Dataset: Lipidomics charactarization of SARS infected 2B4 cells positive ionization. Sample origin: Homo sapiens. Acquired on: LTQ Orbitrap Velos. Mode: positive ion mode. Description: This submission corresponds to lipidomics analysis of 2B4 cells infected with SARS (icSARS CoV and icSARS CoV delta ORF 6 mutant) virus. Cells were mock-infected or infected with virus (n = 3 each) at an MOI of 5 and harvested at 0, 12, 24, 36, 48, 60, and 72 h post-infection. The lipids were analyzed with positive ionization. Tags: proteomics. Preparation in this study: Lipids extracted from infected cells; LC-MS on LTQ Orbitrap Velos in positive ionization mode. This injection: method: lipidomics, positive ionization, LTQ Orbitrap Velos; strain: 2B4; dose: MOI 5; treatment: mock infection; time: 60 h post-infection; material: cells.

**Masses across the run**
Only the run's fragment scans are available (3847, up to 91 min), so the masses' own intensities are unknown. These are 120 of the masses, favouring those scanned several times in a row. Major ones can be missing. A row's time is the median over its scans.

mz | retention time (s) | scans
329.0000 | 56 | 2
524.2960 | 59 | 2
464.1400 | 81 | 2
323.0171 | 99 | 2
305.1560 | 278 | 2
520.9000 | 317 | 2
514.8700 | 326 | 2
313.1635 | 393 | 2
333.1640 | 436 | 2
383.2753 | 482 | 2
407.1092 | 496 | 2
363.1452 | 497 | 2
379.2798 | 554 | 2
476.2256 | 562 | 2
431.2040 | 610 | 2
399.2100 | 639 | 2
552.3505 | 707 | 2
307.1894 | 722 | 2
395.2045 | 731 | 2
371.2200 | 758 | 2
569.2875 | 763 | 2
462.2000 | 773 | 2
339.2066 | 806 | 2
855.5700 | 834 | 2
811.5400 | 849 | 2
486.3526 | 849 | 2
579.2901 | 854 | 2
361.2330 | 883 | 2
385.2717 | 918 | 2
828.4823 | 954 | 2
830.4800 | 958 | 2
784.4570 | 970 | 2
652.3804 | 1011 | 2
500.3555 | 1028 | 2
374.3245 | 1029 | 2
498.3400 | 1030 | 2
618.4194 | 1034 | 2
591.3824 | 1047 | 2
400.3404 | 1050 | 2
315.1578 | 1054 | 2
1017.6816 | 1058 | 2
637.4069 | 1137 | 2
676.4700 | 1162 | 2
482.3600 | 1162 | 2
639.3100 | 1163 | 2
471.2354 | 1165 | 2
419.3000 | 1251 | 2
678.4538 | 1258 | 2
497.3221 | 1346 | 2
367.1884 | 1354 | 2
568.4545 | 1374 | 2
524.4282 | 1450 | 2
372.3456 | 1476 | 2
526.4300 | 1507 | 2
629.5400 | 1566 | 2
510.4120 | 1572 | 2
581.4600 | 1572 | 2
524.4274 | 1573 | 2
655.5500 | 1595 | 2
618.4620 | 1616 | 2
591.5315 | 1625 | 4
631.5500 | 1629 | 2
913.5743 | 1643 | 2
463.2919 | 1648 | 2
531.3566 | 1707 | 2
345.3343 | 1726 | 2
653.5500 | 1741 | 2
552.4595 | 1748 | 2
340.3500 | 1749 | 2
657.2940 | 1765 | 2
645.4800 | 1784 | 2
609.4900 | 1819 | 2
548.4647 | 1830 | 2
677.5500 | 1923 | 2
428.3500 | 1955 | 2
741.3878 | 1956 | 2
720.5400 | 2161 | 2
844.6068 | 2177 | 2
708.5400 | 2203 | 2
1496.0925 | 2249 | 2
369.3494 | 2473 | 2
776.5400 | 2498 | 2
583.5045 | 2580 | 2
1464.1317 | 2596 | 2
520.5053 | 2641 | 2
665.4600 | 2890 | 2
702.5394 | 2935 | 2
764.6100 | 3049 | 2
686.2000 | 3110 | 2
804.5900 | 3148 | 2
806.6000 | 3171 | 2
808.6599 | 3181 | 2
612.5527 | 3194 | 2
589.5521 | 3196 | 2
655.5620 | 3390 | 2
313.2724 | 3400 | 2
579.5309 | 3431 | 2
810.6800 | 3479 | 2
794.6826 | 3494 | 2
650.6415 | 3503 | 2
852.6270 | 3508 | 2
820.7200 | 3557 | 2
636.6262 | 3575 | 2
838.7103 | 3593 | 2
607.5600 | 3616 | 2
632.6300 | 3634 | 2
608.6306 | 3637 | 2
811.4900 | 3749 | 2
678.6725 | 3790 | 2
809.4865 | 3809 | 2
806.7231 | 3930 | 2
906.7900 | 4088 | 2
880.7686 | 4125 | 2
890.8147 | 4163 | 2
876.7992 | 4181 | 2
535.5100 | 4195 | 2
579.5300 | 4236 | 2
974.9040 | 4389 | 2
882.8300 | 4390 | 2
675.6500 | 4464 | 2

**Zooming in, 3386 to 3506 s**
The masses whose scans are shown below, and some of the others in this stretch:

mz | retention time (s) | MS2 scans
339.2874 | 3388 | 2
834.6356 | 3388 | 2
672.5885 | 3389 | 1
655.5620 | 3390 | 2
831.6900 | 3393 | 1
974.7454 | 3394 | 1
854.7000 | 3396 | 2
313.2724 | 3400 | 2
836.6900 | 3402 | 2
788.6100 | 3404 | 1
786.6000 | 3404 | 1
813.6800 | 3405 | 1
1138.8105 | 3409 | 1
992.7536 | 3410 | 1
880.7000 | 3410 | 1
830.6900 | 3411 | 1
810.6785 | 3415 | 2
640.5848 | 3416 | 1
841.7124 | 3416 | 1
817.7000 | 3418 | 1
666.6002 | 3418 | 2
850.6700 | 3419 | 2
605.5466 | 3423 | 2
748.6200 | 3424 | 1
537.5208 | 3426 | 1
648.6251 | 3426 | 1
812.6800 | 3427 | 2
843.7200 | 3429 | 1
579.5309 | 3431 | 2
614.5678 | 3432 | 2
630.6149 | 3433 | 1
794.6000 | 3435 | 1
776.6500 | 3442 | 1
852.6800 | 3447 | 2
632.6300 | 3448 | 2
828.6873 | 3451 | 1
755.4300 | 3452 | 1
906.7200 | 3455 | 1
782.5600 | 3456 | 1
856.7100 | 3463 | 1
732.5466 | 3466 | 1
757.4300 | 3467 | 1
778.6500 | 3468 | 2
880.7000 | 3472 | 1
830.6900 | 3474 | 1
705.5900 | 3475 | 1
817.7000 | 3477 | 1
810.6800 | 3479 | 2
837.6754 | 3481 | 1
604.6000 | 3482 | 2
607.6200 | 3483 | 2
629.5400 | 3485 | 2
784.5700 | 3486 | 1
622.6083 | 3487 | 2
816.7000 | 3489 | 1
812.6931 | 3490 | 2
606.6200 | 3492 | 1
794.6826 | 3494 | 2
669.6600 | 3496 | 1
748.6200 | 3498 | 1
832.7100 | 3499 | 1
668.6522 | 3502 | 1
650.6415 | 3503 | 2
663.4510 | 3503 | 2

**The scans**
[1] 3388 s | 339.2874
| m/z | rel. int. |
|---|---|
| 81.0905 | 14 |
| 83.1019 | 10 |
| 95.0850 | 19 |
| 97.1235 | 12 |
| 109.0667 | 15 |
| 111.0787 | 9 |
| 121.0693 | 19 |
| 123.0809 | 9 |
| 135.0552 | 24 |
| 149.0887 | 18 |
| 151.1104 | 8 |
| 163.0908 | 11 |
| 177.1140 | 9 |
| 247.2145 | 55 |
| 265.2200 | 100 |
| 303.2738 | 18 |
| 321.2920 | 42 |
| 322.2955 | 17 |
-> Best ion formula, uncertain: C21H39O3+. A better scan would help confirm this. Some main peaks are unassigned, so the spectrum may be mixed.

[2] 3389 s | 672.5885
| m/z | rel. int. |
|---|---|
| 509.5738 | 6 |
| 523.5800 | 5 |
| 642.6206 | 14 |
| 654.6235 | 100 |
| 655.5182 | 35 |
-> Best ion formula, uncertain: C43H78NO4+. Another ion of the same compound would help confirm this. Some main peaks are unassigned, so the spectrum may be mixed.

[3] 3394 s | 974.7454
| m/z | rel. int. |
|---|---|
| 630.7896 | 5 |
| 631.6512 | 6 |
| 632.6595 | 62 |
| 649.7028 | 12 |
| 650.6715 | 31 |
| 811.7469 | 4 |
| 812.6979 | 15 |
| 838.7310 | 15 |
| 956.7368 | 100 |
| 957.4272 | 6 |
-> Probably Hex2Cer 42:1;O2, C54H103NO13, as [M+H]+.
Peak assignments:
  650.6715 = C47H86+•
  812.6979 = C48H94NO8+ (C6H10O5 lost)
  956.7368 = C54H102NO12+ (H2O lost)

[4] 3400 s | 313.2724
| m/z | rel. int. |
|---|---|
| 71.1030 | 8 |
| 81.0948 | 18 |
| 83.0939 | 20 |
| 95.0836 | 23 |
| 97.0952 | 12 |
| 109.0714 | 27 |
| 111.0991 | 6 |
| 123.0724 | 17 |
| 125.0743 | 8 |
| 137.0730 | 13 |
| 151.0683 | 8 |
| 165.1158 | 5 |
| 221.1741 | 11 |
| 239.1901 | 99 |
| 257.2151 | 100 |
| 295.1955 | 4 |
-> The ion is C19H37O3+. A better scan would help confirm this. Some main peaks are unassigned, so the spectrum may be mixed.

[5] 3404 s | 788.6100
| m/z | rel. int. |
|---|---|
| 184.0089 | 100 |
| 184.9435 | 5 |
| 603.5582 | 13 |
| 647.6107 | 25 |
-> Best ion formula, uncertain: C44H87NO8P+. A better scan would help confirm this.

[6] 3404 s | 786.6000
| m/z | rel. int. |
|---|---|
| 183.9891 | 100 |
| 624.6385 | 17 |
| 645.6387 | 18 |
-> Best ion formula, uncertain: C44H85NO8P+. A better scan would help confirm this.

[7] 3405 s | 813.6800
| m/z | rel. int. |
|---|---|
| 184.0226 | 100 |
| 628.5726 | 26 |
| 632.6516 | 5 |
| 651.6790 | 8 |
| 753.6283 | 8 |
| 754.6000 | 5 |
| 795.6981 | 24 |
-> Best ion formula, uncertain: C47H94N2O6P+. A better scan would help confirm this.

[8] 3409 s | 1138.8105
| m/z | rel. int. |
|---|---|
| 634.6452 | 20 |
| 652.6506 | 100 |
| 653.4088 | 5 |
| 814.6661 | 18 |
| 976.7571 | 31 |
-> C60H116NO18+; most likely C60H115NO18 as [M+H]+. No structure assigned.
Peak assignments:
  634.6452 = C42H84NO2+
  652.6506 = C46H84O+•
  653.4088 = C32H61O13+
  976.7571 = C54H106NO13+ (C6H10O5 lost)
Possible structures for C60H115NO18 [M+H]+ (probability):
  Gb3Cer d18:0/24:0, CCCCCCCCCCCCCCCCCCCCCCCC(=O)NC(COC1OC(CO)C(OC2OC(CO)C(OC3OC(CO)C(O)C(O)C3O)C(O)C2O)C(O)C1O)C(O)CCCCCCCCCCCCCCC 0.17
  iGb3Cer d18:0/24:0, CCCCCCCCCCCCCCCCCCCCCCCC(=O)NC(COC1OC(CO)C(OC2OC(CO)C(O)C(OC3OC(CO)C(O)C(O)C3O)C2O)C(O)C1O)C(O)CCCCCCCCCCCCCCC 0.07
  other 0.76

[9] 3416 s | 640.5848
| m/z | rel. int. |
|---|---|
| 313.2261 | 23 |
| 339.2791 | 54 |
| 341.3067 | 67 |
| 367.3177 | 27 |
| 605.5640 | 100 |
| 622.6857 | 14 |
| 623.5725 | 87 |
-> Best ion formula, uncertain: C39H78NO5+. Some main peaks are unassigned, so the spectrum may be mixed.

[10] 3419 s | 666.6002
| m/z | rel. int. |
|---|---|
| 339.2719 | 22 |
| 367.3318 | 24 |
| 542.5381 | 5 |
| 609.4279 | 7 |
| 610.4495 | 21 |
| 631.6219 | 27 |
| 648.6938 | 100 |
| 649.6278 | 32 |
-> Likely inorganic or metal-containing ion.

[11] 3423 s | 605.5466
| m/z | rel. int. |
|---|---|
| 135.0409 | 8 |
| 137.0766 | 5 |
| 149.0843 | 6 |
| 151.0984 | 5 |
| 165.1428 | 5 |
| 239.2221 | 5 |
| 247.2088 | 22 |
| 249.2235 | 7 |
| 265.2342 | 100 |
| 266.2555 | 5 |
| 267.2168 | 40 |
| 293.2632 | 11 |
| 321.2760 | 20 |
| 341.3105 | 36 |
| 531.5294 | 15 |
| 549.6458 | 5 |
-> The ion is C39H73O4+. A better scan would help confirm this.

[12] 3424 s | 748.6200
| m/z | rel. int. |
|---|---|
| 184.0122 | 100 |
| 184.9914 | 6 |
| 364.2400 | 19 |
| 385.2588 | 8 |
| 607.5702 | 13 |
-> Best ion formula, uncertain: C42H87NO7P+. Class: Glycerophospholipids. A better scan would help confirm this.

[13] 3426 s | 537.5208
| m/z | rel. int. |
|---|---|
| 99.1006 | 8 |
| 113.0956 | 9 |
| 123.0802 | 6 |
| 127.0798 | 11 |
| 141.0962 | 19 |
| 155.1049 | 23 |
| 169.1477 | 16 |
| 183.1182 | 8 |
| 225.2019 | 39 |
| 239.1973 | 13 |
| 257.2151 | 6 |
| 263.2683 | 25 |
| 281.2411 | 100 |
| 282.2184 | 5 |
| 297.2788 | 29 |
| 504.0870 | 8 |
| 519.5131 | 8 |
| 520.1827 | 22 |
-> Low-mass fragments fit 123.0802 C8H11O+, 113.0956 C7H13O+.

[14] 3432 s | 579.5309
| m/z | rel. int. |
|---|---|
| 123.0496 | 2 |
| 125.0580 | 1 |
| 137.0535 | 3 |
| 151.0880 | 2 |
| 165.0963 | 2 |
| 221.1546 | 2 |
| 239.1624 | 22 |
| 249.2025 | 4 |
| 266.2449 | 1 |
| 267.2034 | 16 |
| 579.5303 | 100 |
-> The ion is C37H71O4+. A better scan would help confirm this.

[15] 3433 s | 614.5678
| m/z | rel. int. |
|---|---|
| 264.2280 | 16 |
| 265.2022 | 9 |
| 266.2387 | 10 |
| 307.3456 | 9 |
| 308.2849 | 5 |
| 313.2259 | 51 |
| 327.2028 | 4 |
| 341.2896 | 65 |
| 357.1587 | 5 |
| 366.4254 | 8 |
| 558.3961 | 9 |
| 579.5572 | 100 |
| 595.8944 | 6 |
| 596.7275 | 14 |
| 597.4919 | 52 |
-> Tentatively the lipid Cer 37:0;O4 (C37H75NO5, [M+H]+).

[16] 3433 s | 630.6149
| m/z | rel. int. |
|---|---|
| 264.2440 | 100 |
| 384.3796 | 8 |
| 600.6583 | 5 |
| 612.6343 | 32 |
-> Tentatively the lipid Cer 42:2;O2 (C42H81NO3, [M+H-H2O]+). A better scan would help confirm this.

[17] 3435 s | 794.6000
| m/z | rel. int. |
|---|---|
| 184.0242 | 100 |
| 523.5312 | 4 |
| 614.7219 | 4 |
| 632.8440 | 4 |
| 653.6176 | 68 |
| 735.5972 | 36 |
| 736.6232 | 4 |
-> Best ion formula, uncertain: C46H85NO7P+. A better scan would help confirm this.

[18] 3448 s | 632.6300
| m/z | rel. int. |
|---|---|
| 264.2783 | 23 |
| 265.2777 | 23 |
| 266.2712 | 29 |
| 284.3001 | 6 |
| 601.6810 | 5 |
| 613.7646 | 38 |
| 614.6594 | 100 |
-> The ion is C42H82NO2+. A better scan would help confirm this. Some main peaks are unassigned, so the spectrum may be mixed.

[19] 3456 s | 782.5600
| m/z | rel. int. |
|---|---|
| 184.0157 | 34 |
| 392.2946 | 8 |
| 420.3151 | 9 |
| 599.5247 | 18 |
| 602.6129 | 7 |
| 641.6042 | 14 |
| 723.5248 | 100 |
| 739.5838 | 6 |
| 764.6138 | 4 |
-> Tentatively the lipid PC 34:1 (C42H82NO8P, [M+Na]+). A better scan would help confirm this.
Peak assignments:
  392.2946 = C27H38NO+
  641.6042 = C40H81O5+ (C2HNNaO3P lost)
  723.5248 = C40H77NaO7P+ (C2H5NO lost)

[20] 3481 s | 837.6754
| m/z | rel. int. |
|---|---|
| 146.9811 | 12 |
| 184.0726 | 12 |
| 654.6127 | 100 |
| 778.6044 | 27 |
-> Probably SM 42:1;O2, C47H95N2O6P, as [M+Na]+.
Peak assignments:
  146.9811 = C2H5NaO4P+
  778.6044 = C44H86NNaO6P+ (C3H9N lost)

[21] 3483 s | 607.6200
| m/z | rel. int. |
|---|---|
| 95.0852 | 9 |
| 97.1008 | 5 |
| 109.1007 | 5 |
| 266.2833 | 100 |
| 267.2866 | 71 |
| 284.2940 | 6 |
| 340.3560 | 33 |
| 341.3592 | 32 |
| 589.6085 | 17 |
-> Best ion formula, uncertain: C40H80NO2+. What was isolated is the M+1 isotope of that ion.

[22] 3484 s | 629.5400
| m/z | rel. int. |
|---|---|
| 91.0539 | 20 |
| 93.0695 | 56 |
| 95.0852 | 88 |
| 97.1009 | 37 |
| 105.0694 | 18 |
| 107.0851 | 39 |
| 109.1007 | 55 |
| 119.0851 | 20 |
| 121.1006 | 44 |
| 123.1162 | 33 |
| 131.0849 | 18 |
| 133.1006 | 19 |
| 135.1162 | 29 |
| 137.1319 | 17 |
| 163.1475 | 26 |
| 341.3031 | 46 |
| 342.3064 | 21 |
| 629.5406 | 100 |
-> Low-mass fragments fit 163.1475 C12H19+, 137.1319 C10H17+, 135.1162 C10H15+, 133.1006 C10H13+, 131.0849 C10H11+, 123.1162 C9H15+, 121.1006 C9H13+, 119.0851 C9H11+, 109.1007 C8H13+, 107.0851 C8H11+, 105.0694 C8H9+, 97.1009 C7H13+, 95.0852 C7H11+, 93.0695 C7H9+, 91.0539 C7H7+. Formula candidates: C36H73N2O6+, score 0.10.

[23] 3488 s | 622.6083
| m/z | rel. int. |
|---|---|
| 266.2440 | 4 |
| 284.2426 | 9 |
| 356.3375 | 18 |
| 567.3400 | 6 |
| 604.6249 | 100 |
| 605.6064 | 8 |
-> The ion is C40H80NO3+. A better scan would help confirm this.

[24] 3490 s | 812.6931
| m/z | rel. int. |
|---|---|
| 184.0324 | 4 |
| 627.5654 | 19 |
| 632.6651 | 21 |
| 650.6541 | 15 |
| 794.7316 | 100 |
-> The ion is C48H94NO8+. A better scan would help confirm this. Some main peaks are unassigned, so the spectrum may be mixed.

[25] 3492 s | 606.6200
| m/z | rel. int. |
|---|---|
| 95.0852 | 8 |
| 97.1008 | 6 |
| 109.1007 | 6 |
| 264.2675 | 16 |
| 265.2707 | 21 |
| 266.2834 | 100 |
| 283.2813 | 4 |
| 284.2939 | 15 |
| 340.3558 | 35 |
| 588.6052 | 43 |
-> Low-mass fragments fit 109.1007 C8H13+, 97.1008 C7H13+, 95.0852 C7H11+.

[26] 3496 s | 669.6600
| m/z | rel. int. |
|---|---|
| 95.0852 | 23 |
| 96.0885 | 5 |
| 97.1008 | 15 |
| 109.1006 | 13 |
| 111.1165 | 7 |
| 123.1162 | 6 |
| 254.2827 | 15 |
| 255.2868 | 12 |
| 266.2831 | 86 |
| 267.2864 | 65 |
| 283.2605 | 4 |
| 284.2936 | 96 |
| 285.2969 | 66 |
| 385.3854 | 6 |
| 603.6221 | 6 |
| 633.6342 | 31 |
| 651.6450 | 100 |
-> Low-mass fragments fit 123.1162 C9H15+, 111.1165 C8H15+, 109.1006 C8H13+, 97.1008 C7H13+, 95.0852 C7H11+.

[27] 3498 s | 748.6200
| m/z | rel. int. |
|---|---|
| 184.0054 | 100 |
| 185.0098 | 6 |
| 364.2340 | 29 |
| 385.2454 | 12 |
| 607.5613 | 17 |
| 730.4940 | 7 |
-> Best ion formula, uncertain: C42H87NO7P+. A better scan would help confirm this. Some main peaks are unassigned, so the spectrum may be mixed.

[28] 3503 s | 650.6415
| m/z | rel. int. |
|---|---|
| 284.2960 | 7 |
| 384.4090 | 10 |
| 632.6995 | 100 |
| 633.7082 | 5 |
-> Best ion formula, uncertain: C42H84NO3+. Some main peaks are unassigned, so the spectrum may be mixed.

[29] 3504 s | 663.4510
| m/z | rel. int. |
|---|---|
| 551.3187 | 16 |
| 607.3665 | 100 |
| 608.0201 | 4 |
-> The ion is C42H64O4P+. A better scan would help confirm this. Some main peaks are unassigned, so the spectrum may be mixed.

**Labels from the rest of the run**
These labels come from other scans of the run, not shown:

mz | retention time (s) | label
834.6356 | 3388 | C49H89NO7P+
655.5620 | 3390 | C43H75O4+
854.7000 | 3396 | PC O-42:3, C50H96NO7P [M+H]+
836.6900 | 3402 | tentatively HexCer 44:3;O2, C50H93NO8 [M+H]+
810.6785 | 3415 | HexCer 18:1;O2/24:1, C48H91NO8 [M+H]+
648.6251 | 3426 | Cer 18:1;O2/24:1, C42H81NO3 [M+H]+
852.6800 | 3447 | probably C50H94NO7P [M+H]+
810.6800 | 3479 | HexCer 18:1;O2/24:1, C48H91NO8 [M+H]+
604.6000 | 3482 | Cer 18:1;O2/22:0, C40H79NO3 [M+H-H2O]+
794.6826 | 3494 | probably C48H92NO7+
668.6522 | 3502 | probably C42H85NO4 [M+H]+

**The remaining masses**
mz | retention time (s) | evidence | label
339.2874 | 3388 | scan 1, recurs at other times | tentatively C21H39O3+ (the spectrum may be mixed) (perhaps background, or a peak's tail)
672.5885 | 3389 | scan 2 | tentatively C43H78NO4+ (the spectrum may be mixed)
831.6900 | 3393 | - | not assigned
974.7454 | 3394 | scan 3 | likely Hex2Cer 42:1;O2, C54H103NO13 [M+H]+
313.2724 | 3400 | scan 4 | probably C19H37O3+ (the spectrum may be mixed)
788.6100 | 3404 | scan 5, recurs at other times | tentatively C44H87NO8P+ (perhaps background, or a peak's tail)
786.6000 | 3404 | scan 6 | tentatively C44H85NO8P+
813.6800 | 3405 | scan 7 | tentatively C47H94N2O6P+
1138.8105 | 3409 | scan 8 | probably C60H115NO18 [M+H]+
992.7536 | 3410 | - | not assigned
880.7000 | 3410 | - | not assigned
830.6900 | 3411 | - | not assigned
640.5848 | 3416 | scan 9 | tentatively C39H78NO5+ (the spectrum may be mixed)
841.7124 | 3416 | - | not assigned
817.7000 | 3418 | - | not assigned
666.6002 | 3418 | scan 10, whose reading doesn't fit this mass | not assigned
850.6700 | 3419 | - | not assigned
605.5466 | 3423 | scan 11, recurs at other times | probably C39H73O4+ (perhaps background, or a peak's tail)
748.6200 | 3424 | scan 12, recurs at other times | tentatively C42H87NO7P+ (perhaps background, or a peak's tail)
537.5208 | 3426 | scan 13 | not assigned
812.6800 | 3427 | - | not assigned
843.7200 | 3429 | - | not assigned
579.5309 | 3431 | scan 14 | probably C37H71O4+
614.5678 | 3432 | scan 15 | tentatively Cer 37:0;O4, C37H75NO5 [M+H]+
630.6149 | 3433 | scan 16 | tentatively Cer 42:2;O2, C42H81NO3 [M+H-H2O]+
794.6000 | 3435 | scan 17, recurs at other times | tentatively C46H85NO7P+ (perhaps background, or a peak's tail)
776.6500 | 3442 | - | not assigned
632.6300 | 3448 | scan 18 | probably C42H82NO2+ (the spectrum may be mixed)
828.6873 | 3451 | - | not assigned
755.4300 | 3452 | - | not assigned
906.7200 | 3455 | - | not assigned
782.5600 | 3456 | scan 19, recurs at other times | tentatively PC 34:1, C42H82NO8P [M+Na]+ (perhaps background, or a peak's tail)
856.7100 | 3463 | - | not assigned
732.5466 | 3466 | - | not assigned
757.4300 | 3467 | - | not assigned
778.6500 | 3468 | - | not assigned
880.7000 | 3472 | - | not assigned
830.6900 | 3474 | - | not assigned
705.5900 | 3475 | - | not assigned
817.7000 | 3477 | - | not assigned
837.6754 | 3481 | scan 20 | likely SM 42:1;O2, C47H95N2O6P [M+Na]+
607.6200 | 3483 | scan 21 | perhaps an isotope peak of C40H80NO2+
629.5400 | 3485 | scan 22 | not assigned
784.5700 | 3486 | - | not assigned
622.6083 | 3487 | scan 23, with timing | probably [M+H]+ of the molecule that gives 604.6000 (Cer 18:1;O2/22:0)
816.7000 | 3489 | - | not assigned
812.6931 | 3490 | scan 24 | probably C48H94NO8+ (the spectrum may be mixed)
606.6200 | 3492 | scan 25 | not assigned
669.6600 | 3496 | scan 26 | not assigned
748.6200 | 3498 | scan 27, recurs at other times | tentatively C42H87NO7P+ (the spectrum may be mixed) (perhaps background, or a peak's tail)
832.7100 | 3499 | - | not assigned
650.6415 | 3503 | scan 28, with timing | probably [M+H-H2O]+ of the molecule that gives 668.6522 (C42H85NO4)
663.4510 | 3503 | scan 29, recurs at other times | probably C42H64O4P+ (the spectrum may be mixed) (perhaps background, or a peak's tail)

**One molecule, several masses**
- At 3482 s, 2 masses probably come from one molecule, Cer 18:1;O2/22:0 (C40H79NO3): 604.6000 [M+H-H2O]+ and 622.6083 [M+H]+.
- At 3502 s, 2 masses probably come from one molecule, C42H85NO4: 668.6522 [M+H]+ and 650.6415 [M+H-H2O]+.